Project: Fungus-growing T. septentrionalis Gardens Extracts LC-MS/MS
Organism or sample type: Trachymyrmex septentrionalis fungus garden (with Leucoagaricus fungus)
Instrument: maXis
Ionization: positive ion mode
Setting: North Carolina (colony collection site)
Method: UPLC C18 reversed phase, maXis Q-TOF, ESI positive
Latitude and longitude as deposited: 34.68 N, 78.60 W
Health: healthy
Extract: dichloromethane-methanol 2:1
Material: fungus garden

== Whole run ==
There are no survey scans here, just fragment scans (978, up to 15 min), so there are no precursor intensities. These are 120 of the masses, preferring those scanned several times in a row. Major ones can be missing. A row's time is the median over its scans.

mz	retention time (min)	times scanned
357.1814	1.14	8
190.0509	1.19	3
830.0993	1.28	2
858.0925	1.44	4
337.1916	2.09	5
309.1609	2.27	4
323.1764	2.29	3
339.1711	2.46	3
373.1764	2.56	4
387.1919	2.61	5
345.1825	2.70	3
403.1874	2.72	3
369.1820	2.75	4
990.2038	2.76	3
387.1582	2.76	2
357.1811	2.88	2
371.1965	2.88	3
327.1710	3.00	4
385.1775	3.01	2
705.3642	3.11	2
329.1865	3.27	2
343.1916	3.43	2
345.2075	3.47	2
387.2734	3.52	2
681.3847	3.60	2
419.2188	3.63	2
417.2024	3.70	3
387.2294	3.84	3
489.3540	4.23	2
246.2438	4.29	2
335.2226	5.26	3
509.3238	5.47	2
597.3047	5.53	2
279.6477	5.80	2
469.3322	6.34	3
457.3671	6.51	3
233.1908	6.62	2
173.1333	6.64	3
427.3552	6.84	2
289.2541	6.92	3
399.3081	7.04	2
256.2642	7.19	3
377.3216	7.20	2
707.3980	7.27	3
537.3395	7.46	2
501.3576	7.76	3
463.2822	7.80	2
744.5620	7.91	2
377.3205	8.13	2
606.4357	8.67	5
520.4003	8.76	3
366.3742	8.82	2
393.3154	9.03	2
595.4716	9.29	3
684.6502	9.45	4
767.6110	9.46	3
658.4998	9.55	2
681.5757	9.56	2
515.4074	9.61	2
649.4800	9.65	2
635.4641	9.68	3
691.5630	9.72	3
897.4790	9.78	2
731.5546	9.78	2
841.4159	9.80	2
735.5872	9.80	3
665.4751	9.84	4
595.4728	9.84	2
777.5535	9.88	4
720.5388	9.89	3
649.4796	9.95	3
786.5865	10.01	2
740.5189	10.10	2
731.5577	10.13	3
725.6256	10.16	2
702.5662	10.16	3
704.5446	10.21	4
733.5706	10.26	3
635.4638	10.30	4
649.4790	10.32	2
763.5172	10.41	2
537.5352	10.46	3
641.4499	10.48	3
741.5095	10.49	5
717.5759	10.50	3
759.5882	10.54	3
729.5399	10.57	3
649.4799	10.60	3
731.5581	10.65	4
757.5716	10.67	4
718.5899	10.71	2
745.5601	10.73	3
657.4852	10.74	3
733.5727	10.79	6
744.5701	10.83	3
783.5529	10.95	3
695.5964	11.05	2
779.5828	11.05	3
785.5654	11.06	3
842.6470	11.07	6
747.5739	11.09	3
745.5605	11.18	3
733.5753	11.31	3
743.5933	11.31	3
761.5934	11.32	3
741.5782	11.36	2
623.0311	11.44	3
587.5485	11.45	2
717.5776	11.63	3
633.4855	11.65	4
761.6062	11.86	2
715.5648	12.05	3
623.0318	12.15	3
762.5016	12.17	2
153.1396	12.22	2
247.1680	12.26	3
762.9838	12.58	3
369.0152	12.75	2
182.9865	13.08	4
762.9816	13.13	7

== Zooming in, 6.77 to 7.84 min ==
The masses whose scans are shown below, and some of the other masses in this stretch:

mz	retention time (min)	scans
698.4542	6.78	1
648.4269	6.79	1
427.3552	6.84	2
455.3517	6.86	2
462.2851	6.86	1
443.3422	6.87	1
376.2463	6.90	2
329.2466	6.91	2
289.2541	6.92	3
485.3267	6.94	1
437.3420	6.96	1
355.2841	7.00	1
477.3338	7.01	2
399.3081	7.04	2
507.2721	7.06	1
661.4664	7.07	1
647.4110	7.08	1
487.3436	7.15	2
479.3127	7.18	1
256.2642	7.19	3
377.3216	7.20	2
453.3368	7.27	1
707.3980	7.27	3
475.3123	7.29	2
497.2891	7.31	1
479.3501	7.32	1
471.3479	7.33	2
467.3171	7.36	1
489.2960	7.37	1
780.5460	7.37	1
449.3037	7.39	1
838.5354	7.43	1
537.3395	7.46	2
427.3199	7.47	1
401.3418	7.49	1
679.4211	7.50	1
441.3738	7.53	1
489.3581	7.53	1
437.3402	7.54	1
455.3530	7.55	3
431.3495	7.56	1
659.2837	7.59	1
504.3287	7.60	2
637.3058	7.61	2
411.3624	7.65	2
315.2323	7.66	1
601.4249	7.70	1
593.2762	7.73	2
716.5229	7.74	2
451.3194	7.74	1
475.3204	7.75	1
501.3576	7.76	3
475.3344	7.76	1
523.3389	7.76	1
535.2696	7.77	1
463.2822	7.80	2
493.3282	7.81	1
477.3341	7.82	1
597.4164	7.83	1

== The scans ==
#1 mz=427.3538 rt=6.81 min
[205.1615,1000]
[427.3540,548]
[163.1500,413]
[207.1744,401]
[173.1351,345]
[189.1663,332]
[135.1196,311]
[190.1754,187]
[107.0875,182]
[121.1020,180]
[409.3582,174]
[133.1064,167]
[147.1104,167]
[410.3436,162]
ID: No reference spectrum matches. No confident formula. Fragments with one fitting formula: 121.1020 C9H13+.

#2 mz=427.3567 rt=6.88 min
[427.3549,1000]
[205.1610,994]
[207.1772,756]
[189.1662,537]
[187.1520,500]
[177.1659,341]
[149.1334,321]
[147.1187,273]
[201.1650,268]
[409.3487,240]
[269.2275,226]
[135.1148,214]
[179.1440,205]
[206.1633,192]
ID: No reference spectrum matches. No confident formula. Neutral losses: H2O to 409.3487. Fragments with one fitting formula: 149.1334 C11H17+.

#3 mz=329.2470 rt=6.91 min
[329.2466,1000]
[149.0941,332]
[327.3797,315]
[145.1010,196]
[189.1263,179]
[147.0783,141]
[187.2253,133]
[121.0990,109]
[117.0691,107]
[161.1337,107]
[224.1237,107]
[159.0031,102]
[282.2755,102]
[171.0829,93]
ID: Best ion formula, uncertain: C22H33O2+.

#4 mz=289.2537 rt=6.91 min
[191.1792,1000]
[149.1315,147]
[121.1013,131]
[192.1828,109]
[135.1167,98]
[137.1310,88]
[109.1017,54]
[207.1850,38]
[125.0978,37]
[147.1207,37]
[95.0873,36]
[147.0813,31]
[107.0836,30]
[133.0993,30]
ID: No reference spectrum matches. Formula candidates: C20H33O+ 0.66. Under C20H33O+: peaks explained: 191.1792 C14H23+, 149.1315 C11H17+, 135.1167 C10H15+, 121.1013 C9H13+, 109.1017 C8H13+.

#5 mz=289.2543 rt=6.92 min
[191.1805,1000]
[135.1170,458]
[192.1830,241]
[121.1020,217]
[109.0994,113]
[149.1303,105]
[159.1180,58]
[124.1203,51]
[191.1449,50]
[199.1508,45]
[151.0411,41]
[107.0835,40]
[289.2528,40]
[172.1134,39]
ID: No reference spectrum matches. Formula candidates: C20H33O+ 0.40. Fragments with one fitting formula: 159.1180 C12H15+, 135.1170 C10H15+, 121.1020 C9H13+.

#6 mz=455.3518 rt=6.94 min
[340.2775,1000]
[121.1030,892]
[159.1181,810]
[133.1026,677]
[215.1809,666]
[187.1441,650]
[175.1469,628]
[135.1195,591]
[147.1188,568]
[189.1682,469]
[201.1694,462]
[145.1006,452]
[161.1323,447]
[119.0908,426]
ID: Composition C30H47O3+; not identified further. Some main peaks are unassigned, so the spectrum may be mixed.

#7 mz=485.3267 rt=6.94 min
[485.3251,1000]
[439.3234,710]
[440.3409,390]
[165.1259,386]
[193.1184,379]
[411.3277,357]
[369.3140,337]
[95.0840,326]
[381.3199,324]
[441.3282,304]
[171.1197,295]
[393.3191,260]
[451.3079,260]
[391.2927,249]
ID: Likely formula C30H44O5 ([M+H]+, ion C30H45O5+). Some main peaks are unassigned, so the spectrum may be mixed.

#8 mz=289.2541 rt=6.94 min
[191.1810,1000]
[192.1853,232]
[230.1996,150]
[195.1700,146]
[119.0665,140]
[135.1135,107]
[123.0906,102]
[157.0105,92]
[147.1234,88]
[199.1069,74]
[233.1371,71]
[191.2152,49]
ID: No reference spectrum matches. Formula candidates: C20H33O+ 0.10.

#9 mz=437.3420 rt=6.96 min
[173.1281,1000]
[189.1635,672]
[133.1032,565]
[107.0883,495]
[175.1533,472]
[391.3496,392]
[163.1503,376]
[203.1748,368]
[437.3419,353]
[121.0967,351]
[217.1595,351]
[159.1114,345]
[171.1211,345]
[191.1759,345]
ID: Best ion formula, uncertain: C30H45O2+. Some main peaks are unassigned, so the spectrum may be mixed.

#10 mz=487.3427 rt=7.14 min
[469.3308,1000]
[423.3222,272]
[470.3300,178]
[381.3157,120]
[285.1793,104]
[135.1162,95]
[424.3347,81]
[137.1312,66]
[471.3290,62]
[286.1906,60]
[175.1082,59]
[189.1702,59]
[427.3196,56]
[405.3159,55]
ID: Composition C30H47O5+; not identified further.
Peaks:
- 469.3308 = C30H45O4+ loss of H2O
- 427.3196 = C28H43O3+ loss of C2H4O2
- 405.3159 = C29H41O+
- 381.3157 = C27H41O+
- 135.1162 = C10H15+

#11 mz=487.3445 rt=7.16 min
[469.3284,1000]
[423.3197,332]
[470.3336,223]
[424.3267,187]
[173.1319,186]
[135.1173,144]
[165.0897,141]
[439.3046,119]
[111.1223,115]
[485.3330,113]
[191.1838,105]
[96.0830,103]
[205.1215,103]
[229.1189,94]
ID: Composition C30H47O5+; not identified further. This scan alone may not settle the call.

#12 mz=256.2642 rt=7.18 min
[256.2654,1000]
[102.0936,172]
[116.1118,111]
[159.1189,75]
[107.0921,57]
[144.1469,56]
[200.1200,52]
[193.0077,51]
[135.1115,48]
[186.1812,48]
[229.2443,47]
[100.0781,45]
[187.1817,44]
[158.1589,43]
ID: Best ion formula, uncertain: C16H34NO+. This scan alone may not settle the call.

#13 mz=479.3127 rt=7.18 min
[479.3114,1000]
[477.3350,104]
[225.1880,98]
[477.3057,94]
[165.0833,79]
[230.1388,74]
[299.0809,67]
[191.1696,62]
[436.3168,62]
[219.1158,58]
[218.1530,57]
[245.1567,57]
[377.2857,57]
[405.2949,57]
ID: Best ion formula, uncertain: C29H44NaO4+. This ion alone may not settle the call.

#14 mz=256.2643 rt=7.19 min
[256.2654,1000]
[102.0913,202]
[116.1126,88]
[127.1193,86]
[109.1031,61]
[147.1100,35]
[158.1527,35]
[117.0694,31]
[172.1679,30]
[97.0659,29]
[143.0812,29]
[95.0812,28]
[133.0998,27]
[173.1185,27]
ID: Best ion formula, uncertain: C16H34NO+. This scan alone may not settle the call.

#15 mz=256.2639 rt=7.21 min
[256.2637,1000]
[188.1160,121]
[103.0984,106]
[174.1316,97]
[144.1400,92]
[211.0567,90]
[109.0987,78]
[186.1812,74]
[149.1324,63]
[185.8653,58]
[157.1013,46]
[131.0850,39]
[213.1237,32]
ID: Best ion formula, uncertain: C16H34NO+. This scan alone may not settle the call.

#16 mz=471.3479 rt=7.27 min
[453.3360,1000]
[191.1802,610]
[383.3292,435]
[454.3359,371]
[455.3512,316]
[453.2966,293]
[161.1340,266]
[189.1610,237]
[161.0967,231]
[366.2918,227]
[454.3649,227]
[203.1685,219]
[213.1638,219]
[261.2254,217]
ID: Composition C30H47O4+; not identified further. Some main peaks are unassigned, so the spectrum may be mixed.

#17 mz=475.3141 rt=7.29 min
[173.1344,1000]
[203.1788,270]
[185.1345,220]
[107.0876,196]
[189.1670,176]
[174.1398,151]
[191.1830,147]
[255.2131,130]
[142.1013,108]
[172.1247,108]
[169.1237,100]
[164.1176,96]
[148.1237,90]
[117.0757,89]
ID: Best ion formula, uncertain: C30H44NaO3+. This ion alone may not settle the call. Some main peaks are unassigned, so the spectrum may be mixed.

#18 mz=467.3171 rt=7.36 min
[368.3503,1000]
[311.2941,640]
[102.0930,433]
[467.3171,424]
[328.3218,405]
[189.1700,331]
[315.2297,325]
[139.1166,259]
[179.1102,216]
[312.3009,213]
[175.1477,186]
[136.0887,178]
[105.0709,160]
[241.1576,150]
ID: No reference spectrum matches. No confident formula. Fragments with one fitting formula: 105.0709 C8H9+.

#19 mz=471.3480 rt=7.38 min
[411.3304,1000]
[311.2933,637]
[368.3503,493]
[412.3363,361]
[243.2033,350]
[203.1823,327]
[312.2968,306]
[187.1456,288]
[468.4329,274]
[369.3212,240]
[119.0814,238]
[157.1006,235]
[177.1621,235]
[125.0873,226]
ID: Best ion formula, uncertain: C30H47O4+. Some main peaks are unassigned, so the spectrum may be mixed.

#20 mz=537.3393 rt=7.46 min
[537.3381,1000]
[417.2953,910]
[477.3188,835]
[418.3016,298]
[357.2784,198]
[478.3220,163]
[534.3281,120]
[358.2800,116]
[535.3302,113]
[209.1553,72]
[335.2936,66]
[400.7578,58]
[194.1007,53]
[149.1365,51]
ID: Best ion formula, uncertain: C28H50NaO8+.
Ranked candidates for C28H50O8 [M+Na]+:
- 18% [(2R,3R,4S)-2,3,4-triacetyloxyicosyl] acetate, CCCCCCCCCCCCCCCCC(OC(C)=O)C(OC(C)=O)C(COC(C)=O)OC(C)=O
- 14% 8,9,13-triacetyloxydocosanoic acid, CCCCCCCCCC(CCCC(OC(C)=O)C(CCCCCCC(=O)O)OC(C)=O)OC(C)=O
- 68% not listed
Peaks:
- 537.3381 = precursor
- 477.3188 = C26H46NaO6+ loss of C2H4O2
- 417.2953 = C24H42NaO4+
- 357.2784 = C22H38NaO2+
- 209.1553 = C13H21O2+

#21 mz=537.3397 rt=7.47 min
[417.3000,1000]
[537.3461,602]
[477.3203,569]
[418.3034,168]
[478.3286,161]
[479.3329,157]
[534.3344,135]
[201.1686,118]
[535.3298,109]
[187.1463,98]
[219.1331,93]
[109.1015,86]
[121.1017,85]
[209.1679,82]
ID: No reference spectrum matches. No confident formula. Neutral losses: C2H4O2 to 477.3203. Fragments with one fitting formula: 121.1017 C9H13+, 109.1015 C8H13+.

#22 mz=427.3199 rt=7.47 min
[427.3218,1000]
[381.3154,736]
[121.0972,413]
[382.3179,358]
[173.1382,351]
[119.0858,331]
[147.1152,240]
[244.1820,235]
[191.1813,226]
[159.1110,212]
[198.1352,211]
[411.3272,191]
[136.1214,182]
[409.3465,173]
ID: Composition C28H43O3+; not identified further. Some main peaks are unassigned, so the spectrum may be mixed.

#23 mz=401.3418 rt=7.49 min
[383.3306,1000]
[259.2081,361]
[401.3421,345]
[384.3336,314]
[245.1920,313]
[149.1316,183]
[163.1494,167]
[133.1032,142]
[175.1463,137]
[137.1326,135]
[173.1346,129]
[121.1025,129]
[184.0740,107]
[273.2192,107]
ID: Composition C27H45O2+; not identified further.
Ranked candidates for C27H44O2 [M+H]+:
- 46% alfacalcidol, C=C1C(=CC=C2CCCC3(C)C2CCC3C(C)CCCC(C)C)CC(O)CC1O
- 6% 25-epoxycholesterol, CC(CCC1OC1(C)C)C1CCC2C3CC=C4CC(O)CCC4(C)C3CCC12C
- 5% 3beta-hydroxy-5-cholesten-26-al, CC(C=O)CCCC(C)C1CCC2C3CC=C4CC(O)CCC4(C)C3CCC12C
- 5% C=C1C(=CC=C2CCCC3(C)C2CCC3C(C)CCCC(C)(C)O)CCCC1O
- 38% not listed
Peaks:
- 401.3421 = precursor
- 383.3306 = C27H43O+ loss of H2O
- 245.1920 = C17H25O+
- 163.1494 = C12H19+
- 149.1316 = C11H17+
- 137.1326 = C10H17+
- 121.1025 = C9H13+

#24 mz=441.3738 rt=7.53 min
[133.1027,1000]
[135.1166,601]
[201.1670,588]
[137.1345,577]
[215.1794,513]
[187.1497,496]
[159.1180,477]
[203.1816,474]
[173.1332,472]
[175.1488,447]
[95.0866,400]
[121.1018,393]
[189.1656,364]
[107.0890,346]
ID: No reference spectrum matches. No confident formula. Fragments with one fitting formula: 173.1332 C13H17+, 159.1180 C12H15+, 135.1166 C10H15+, 121.1018 C9H13+, 95.0866 C7H11+.

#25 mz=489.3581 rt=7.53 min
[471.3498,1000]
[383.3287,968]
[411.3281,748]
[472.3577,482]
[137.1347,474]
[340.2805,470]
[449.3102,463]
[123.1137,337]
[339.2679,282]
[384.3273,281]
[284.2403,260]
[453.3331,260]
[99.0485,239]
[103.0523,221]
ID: Best ion formula, uncertain: C30H49O5+. Some main peaks are unassigned, so the spectrum may be mixed.

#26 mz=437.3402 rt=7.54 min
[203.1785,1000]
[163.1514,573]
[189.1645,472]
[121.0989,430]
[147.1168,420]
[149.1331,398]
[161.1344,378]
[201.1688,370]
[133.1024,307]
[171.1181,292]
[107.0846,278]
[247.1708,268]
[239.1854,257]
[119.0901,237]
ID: Composition C30H45O2+; not identified further. Some main peaks are unassigned, so the spectrum may be mixed.

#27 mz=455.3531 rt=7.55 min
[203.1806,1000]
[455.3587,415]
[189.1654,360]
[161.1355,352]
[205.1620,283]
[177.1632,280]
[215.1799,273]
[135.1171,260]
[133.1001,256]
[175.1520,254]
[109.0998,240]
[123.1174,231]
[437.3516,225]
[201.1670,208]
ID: Composition C30H47O3+; not identified further.

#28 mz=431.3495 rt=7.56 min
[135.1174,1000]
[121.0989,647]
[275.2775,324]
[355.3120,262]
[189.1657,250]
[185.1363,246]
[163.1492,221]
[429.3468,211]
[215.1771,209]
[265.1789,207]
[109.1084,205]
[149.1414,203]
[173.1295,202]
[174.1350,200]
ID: Composition C28H47O3+; not identified further. This scan alone may not settle the call. Some main peaks are unassigned, so the spectrum may be mixed.

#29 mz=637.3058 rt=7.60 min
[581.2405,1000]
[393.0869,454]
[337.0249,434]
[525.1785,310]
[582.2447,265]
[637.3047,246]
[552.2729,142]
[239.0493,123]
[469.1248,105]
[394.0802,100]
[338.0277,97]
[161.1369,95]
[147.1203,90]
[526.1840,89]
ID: Best ion formula, uncertain: C33H51O8P2+.
Ranked candidates for C33H50O8P2 [M+H]+:
- 47% CC(C)(C)c1ccc(OP2(=O)OCC3(CO2)COP(=O)(Oc2ccc(C(C)(C)C)cc2C(C)(C)C)OC3)c(C(C)(C)C)c1
- 53% not listed
Peaks:
- 637.3047 = precursor
- 581.2405 = C29H43O8P2+ loss of C4H8
- 525.1785 = C25H35O8P2+
- 393.0869 = C15H23O8P2+

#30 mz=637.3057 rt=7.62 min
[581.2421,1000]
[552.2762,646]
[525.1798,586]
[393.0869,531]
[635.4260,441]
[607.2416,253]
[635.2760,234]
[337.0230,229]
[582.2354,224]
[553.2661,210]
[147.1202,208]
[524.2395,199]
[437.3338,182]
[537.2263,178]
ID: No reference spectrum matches. No confident formula. Neutral losses: C4H8 to 581.2421.

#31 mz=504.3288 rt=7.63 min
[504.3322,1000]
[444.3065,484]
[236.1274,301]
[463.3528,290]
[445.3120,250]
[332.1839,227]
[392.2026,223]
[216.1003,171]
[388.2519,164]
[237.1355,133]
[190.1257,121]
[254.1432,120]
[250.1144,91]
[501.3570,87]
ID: Likely formula C27H47NO6 ([M+Na]+, ion C27H47NNaO6+). This scan alone may not settle the call.
Peaks:
- 504.3322 = precursor
- 444.3065 = C25H43NNaO4+ loss of C2H4O2
- 392.2026 = C19H31NNaO6+
- 332.1839 = C17H27NNaO4+
- 216.1003 = C11H15NNaO2+

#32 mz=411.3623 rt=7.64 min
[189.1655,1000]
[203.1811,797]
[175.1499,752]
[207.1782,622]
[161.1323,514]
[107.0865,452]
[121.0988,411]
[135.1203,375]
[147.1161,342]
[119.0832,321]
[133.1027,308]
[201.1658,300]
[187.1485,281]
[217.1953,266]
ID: Best ion formula, uncertain: C29H47O+. This scan alone may not settle the call.

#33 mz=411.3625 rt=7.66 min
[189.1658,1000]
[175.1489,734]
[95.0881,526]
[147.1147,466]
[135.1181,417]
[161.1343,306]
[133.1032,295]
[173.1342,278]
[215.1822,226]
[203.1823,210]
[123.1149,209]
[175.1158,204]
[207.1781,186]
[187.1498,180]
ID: Best ion formula, uncertain: C29H47O+. Some main peaks are unassigned, so the spectrum may be mixed.

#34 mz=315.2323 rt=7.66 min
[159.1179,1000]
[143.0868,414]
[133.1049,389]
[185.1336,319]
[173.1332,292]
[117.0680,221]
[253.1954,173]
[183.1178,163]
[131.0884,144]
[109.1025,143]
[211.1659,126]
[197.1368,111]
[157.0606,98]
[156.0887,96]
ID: Composition C21H31O2+; not identified further.
Ranked candidates for C21H30O2 [M+H]+:
- 19% Methyl dehydroabietate, COC(=O)C1(C)CCCC2(C)c3ccc(C(C)C)cc3CCC12
- 3% 5beta-pregn-11-ene-3,20-dione, CC(=O)C1CCC2C3CCC4CC(=O)CCC4(C)C3C=CC12C
- 78% not listed
Peaks:
- 253.1954 = C19H25+ loss of C2H6O2
- 185.1336 = C14H17+
- 183.1178 = C14H15+
- 173.1332 = C13H17+
- 159.1179 = C12H15+
- 143.0868 = C11H11+
- 109.1025 = C8H13+

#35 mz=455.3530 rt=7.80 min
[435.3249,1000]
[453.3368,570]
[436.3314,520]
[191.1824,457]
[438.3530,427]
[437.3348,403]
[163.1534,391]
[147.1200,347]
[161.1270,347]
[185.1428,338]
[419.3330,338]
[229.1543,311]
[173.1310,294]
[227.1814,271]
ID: Composition C30H47O3+; not identified further. Some main peaks are unassigned, so the spectrum may be mixed.

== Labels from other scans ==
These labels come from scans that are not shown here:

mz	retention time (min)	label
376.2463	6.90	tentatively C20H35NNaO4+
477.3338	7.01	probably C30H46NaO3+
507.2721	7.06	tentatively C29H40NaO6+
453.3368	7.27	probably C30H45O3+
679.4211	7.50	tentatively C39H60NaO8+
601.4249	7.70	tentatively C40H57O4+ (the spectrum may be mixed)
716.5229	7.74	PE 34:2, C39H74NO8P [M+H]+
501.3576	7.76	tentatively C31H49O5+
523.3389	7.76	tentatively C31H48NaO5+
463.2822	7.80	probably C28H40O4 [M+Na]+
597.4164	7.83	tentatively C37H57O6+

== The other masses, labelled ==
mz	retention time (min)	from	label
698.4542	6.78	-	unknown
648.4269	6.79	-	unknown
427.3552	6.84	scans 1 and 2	unknown
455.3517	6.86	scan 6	probably C30H47O3+ (the spectrum may be mixed)
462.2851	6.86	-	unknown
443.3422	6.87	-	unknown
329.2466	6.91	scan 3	tentatively C22H33O2+
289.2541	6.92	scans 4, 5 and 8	unknown
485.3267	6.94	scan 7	probably C30H44O5 [M+H]+ (the spectrum may be mixed)
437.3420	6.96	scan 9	tentatively C30H45O2+ (the spectrum may be mixed)
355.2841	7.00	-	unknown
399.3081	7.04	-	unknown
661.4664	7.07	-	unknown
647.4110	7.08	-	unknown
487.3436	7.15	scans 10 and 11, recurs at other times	C30H47O5+ (perhaps background, or a peak's tail)
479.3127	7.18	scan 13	tentatively C29H44NaO4+
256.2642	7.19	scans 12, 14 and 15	tentatively C16H34NO+
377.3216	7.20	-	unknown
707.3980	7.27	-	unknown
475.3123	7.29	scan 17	tentatively C30H44NaO3+ (the spectrum may be mixed)
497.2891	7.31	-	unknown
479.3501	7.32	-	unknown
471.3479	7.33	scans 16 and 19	probably C30H47O4+ (the spectrum may be mixed)
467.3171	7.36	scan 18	unknown
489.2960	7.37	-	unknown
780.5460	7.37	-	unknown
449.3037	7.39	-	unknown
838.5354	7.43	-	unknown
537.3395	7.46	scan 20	tentatively C28H50NaO8+
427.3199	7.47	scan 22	probably C28H43O3+ (the spectrum may be mixed)
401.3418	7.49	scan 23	C27H45O2+
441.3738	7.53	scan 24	unknown
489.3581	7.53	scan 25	tentatively C30H49O5+ (the spectrum may be mixed)
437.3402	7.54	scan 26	probably C30H45O2+ (the spectrum may be mixed)
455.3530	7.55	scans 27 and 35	probably C30H47O3+
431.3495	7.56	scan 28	probably C28H47O3+ (the spectrum may be mixed)
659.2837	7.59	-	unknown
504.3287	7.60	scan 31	probably C27H47NO6 [M+Na]+
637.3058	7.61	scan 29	tentatively C33H51O8P2+
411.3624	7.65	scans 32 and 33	tentatively C29H47O+
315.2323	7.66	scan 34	C21H31O2+
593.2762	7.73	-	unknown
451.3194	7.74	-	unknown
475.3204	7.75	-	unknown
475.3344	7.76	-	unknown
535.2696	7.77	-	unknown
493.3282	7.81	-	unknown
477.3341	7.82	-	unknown